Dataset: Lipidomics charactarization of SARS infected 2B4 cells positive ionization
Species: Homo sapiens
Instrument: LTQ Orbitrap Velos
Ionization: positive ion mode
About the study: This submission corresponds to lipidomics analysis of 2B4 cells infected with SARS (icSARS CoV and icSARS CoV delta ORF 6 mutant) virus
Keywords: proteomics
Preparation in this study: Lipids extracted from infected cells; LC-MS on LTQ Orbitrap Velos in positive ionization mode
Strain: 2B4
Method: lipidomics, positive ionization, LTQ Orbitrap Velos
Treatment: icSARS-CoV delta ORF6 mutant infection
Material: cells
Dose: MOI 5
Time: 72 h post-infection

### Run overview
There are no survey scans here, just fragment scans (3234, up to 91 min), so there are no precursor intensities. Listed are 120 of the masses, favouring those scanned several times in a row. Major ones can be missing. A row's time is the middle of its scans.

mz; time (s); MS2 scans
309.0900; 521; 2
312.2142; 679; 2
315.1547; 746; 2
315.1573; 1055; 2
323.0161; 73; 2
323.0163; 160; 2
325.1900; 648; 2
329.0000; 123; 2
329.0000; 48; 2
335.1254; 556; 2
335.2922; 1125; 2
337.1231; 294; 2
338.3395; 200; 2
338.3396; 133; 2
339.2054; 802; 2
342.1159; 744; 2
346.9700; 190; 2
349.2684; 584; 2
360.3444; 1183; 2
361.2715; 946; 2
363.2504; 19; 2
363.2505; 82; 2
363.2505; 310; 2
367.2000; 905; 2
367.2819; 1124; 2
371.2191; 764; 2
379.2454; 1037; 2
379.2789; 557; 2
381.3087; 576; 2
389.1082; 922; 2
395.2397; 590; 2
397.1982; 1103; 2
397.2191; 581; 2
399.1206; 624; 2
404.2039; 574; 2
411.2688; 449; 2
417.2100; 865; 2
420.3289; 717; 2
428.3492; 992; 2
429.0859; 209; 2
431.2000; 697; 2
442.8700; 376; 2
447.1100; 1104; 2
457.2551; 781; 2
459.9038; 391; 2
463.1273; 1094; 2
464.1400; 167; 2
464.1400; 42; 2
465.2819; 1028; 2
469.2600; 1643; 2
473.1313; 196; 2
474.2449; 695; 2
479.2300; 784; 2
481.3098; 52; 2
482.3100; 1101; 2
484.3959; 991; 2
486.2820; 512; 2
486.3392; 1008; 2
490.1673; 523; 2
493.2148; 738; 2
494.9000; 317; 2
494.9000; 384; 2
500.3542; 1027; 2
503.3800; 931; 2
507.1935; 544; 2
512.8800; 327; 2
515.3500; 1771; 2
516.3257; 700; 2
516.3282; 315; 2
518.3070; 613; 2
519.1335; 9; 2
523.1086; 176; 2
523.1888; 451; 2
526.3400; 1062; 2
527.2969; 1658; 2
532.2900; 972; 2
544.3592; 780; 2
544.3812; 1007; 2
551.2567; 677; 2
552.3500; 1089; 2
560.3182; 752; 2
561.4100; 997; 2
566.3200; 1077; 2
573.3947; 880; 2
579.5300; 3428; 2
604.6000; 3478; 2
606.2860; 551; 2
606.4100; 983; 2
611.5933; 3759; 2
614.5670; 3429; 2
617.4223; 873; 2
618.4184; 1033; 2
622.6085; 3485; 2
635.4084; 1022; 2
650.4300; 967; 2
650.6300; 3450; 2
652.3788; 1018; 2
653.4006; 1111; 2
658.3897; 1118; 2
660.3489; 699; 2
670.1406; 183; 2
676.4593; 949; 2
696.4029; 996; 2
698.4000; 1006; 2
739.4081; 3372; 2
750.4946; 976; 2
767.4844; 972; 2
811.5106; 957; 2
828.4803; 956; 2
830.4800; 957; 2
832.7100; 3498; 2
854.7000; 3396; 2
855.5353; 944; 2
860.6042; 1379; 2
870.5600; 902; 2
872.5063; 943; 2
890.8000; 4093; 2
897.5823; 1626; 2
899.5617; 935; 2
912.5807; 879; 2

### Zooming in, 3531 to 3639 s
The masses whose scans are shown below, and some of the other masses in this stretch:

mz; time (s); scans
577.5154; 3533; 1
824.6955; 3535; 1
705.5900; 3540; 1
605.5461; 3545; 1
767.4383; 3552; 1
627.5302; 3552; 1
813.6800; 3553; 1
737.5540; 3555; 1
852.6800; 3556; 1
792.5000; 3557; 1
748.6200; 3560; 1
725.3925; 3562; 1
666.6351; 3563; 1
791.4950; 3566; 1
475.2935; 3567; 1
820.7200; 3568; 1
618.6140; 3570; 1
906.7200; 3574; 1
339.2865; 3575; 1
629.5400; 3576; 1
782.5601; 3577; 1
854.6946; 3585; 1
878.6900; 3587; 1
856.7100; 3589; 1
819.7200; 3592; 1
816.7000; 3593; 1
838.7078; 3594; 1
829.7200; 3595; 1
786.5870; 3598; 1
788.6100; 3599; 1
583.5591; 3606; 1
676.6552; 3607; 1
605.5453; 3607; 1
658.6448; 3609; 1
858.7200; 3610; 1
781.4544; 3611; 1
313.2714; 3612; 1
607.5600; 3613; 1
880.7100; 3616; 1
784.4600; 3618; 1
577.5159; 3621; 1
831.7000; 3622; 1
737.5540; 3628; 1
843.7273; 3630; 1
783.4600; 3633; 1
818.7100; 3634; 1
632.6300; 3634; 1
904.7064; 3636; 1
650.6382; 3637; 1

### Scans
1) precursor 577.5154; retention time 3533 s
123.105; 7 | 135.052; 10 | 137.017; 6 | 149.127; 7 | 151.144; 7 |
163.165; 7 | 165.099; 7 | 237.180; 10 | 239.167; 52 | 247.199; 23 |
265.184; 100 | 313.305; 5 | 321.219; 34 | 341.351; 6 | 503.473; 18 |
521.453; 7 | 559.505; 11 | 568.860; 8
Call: Tentative composition C37H69O4+. A better scan would help confirm this.

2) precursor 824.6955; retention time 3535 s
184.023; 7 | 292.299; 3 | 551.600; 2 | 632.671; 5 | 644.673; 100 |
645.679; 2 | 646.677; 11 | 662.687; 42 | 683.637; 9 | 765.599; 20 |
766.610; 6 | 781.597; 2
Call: Probably HexCer 43:2;O2, C49H93NO8, as [M+H]+. A better scan would help confirm this.
Peak assignments: 766.610: C45H84NO8+ (C4H10 lost); 644.673: C44H86NO+; 632.671: C43H86NO+; 184.023: C7H6NO5+

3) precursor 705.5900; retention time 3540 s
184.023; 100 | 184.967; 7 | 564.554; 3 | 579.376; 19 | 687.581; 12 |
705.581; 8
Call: Tentative composition C39H82N2O6P+.

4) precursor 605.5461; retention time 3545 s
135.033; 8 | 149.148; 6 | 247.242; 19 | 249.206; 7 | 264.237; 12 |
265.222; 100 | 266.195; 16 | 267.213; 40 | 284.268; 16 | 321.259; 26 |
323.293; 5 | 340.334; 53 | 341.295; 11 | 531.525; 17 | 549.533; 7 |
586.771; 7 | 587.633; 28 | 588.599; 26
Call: Tentative composition C39H73O4+.

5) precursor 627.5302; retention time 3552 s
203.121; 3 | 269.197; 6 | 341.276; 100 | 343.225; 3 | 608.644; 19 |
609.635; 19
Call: Tentative composition C41H71O4+. A better scan would help confirm this. Some main peaks are unassigned, so the spectrum may be mixed.

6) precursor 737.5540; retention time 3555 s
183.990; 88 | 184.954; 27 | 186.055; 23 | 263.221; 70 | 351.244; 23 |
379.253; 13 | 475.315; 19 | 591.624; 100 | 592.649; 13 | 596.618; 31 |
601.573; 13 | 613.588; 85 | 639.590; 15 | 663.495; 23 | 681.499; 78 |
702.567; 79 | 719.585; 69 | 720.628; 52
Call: Tentative composition C42H78N2O6P+. A better scan would help confirm this.

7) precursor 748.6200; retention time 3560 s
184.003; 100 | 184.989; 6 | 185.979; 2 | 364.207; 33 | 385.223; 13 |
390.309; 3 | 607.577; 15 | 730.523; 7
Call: Tentative composition C42H87NO7P+. A better scan would help confirm this.

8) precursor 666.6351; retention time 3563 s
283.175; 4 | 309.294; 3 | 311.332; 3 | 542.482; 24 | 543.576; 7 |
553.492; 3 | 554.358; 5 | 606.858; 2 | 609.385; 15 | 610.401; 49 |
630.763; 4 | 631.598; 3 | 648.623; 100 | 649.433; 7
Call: Probably Cer 42:1;O3, C42H83NO4, as [M+H]+.
Peak assignments: 648.623: C42H82NO3+ (H2O lost)

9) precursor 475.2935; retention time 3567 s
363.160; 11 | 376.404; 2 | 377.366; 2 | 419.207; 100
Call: The ion is C28H44O4P+. A better scan would help confirm this. Some main peaks are unassigned, so the spectrum may be mixed.

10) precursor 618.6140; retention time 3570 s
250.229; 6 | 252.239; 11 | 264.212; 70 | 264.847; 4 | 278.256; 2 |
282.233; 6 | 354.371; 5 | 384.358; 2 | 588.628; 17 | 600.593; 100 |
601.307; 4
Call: The ion is C41H80NO2+. A better scan would help confirm this. Some main peaks are unassigned, so the spectrum may be mixed.

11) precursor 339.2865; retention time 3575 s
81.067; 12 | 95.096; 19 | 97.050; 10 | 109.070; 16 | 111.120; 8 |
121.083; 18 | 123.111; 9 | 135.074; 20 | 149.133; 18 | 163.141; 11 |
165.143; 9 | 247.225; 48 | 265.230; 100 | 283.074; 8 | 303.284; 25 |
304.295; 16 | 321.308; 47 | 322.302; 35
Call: Tentative composition C21H39O3+. A better scan would help confirm this. Some main peaks are unassigned, so the spectrum may be mixed.

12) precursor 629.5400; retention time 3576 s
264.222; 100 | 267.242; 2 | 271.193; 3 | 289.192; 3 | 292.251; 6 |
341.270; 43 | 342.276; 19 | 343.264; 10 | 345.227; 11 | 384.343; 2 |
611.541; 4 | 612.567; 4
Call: Tentative composition C41H73O4+. A better scan would help confirm this. Some main peaks are unassigned, so the spectrum may be mixed.

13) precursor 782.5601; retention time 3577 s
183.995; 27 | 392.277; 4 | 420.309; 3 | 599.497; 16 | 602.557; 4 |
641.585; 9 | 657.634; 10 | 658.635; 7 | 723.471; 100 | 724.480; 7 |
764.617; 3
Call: Tentative composition C42H82NNaO8P+. A better scan would help confirm this. Some main peaks are unassigned, so the spectrum may be mixed.

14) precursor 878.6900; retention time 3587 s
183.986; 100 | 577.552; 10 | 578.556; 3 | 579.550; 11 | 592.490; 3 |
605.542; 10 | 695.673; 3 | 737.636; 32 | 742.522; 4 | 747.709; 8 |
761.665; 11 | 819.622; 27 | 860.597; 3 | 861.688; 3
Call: Tentative composition C52H97NO7P+. A better scan would help confirm this.

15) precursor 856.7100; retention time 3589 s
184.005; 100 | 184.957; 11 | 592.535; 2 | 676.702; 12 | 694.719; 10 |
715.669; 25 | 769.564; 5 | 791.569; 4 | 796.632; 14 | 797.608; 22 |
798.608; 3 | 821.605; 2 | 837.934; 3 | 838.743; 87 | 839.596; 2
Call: Tentative composition C50H98NO9+. A better scan would help confirm this. Some main peaks are unassigned, so the spectrum may be mixed.

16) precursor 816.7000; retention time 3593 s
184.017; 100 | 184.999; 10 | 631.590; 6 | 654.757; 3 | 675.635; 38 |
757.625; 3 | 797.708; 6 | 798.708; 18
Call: Tentative composition C47H96N2O6P+. What was isolated is the M+1 isotope of that ion.

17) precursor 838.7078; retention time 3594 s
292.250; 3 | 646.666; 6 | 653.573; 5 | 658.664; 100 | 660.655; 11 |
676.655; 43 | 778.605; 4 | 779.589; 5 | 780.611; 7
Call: Tentative composition C50H96NO8+. A better scan would help confirm this.
Peak assignments: 676.655: C44H86NO3+; 653.573: C40H77O6+

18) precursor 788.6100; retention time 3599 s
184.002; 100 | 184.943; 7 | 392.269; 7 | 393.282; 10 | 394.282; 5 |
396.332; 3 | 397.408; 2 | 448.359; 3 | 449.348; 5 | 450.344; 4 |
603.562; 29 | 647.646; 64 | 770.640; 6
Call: Tentative composition C44H87NO8P+. A better scan would help confirm this.

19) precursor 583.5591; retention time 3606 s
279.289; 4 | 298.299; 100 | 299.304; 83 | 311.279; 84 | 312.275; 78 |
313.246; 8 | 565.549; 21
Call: Tentative composition C37H75O4+. A better scan would help confirm this.

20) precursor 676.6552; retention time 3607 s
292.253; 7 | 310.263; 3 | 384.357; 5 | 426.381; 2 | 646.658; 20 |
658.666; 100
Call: The ion is C44H86NO3+. A better scan would help confirm this. Some main peaks are unassigned, so the spectrum may be mixed.

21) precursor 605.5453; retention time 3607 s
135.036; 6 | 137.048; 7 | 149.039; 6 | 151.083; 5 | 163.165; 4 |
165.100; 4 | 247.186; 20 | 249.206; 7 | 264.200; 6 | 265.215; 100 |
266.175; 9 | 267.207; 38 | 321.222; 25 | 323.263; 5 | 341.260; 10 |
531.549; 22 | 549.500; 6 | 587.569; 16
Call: Likely formula C39H74O5 ([M+H-H2O]+, ion C39H73O4+). A better scan would help confirm this.
Peak assignments: 531.549: C37H71O+ (C2H2O3 lost); 267.207: C20H27+; 265.215: C17H29O2+; 249.206: C13H29O4+

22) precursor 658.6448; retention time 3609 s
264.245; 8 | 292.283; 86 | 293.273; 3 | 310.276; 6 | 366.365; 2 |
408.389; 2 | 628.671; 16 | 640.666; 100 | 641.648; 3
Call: Tentative composition C44H84NO2+. A better scan would help confirm this. Some main peaks are unassigned, so the spectrum may be mixed.

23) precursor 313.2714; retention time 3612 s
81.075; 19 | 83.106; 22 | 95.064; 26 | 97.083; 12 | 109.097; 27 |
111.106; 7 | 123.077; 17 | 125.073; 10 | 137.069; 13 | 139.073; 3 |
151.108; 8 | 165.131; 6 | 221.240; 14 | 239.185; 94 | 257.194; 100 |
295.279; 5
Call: Tentative composition C19H37O3+. A better scan would help confirm this. Some main peaks are unassigned, so the spectrum may be mixed.

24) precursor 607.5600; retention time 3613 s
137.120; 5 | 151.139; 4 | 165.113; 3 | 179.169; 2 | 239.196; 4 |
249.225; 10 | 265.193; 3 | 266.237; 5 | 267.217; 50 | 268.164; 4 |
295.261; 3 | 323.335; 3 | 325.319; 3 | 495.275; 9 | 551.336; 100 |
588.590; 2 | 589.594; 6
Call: Tentative composition C39H75O4+. A better scan would help confirm this.

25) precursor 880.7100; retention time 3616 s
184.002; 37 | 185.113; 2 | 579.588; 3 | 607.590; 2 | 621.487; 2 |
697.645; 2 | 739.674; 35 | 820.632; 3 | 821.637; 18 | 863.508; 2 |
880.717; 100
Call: Probably PC O-44:4, C52H98NO7P, as [M+H]+. A better scan would help confirm this.
Peak assignments: 880.717: C52H99NO7P+ precursor; 821.637: C49H90O7P+ (C3H9N lost); 621.487: C34H70O7P+; 579.588: C42H75+

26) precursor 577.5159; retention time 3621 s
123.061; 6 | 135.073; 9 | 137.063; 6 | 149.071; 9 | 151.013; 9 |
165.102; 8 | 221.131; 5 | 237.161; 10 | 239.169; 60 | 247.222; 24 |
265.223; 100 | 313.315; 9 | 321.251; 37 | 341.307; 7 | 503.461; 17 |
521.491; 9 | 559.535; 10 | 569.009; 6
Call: The ion is C37H69O4+. A better scan would help confirm this.

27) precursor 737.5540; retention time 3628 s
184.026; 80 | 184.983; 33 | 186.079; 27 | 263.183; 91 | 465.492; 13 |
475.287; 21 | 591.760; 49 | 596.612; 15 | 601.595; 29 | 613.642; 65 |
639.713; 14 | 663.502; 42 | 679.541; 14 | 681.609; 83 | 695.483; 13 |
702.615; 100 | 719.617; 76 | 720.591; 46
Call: Tentative composition C42H78N2O6P+. A better scan would help confirm this. Some main peaks are unassigned, so the spectrum may be mixed.

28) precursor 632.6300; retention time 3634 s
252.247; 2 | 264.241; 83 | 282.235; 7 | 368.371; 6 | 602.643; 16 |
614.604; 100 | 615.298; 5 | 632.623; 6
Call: The ion is C42H82NO2+. A better scan would help confirm this.

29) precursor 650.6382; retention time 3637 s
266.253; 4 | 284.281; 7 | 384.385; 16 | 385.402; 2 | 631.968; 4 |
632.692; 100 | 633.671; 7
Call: Tentative composition C42H84NO3+. A better scan would help confirm this.

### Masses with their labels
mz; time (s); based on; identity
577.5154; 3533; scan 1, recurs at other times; tentatively C37H69O4+ (perhaps background, or a peak's tail)
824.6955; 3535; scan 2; likely HexCer 43:2;O2, C49H93NO8 [M+H]+
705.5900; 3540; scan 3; tentatively C39H82N2O6P+
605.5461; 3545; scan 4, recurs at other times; tentatively C39H73O4+ (perhaps background, or a peak's tail)
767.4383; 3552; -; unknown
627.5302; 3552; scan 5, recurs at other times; tentatively C41H71O4+ (the spectrum may be mixed) (perhaps background, or a peak's tail)
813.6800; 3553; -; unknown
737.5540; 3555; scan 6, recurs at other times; tentatively C42H78N2O6P+ (perhaps background, or a peak's tail)
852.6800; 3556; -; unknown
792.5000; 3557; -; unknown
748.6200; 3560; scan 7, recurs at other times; tentatively C42H87NO7P+ (perhaps background, or a peak's tail)
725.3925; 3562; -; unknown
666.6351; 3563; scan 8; likely Cer 42:1;O3, C42H83NO4 [M+H]+
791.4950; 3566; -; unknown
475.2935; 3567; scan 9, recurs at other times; probably C28H44O4P+ (the spectrum may be mixed) (perhaps background, or a peak's tail)
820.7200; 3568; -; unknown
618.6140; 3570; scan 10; probably C41H80NO2+ (the spectrum may be mixed)
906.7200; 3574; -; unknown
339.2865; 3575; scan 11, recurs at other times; tentatively C21H39O3+ (the spectrum may be mixed) (perhaps background, or a peak's tail)
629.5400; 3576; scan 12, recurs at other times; tentatively C41H73O4+ (the spectrum may be mixed) (perhaps background, or a peak's tail)
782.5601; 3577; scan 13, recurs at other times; tentatively C42H82NNaO8P+ (the spectrum may be mixed) (perhaps background, or a peak's tail)
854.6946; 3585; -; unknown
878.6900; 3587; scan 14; tentatively C52H97NO7P+
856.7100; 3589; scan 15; tentatively C50H98NO9+ (the spectrum may be mixed)
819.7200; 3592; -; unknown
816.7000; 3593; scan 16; perhaps an isotope peak of C47H96N2O6P+
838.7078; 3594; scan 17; tentatively C50H96NO8+
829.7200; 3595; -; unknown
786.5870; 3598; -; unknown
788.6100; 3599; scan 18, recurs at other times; tentatively C44H87NO8P+ (perhaps background, or a peak's tail)
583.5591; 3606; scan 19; tentatively C37H75O4+
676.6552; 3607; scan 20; probably C44H86NO3+ (the spectrum may be mixed)
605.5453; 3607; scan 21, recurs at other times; probably C39H74O5 [M+H-H2O]+ (perhaps background, or a peak's tail)
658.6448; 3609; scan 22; tentatively C44H84NO2+ (the spectrum may be mixed)
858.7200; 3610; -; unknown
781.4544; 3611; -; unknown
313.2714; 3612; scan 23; tentatively C19H37O3+ (the spectrum may be mixed)
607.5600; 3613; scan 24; tentatively C39H75O4+
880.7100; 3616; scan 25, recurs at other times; likely PC O-44:4, C52H98NO7P [M+H]+ (perhaps background, or a peak's tail)
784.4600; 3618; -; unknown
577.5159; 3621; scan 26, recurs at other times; probably C37H69O4+ (perhaps background, or a peak's tail)
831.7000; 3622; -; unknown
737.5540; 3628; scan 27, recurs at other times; tentatively C42H78N2O6P+ (the spectrum may be mixed) (perhaps background, or a peak's tail)
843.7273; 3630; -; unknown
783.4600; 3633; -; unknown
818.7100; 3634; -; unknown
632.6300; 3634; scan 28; probably C42H82NO2+
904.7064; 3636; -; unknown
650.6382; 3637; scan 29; tentatively C42H84NO3+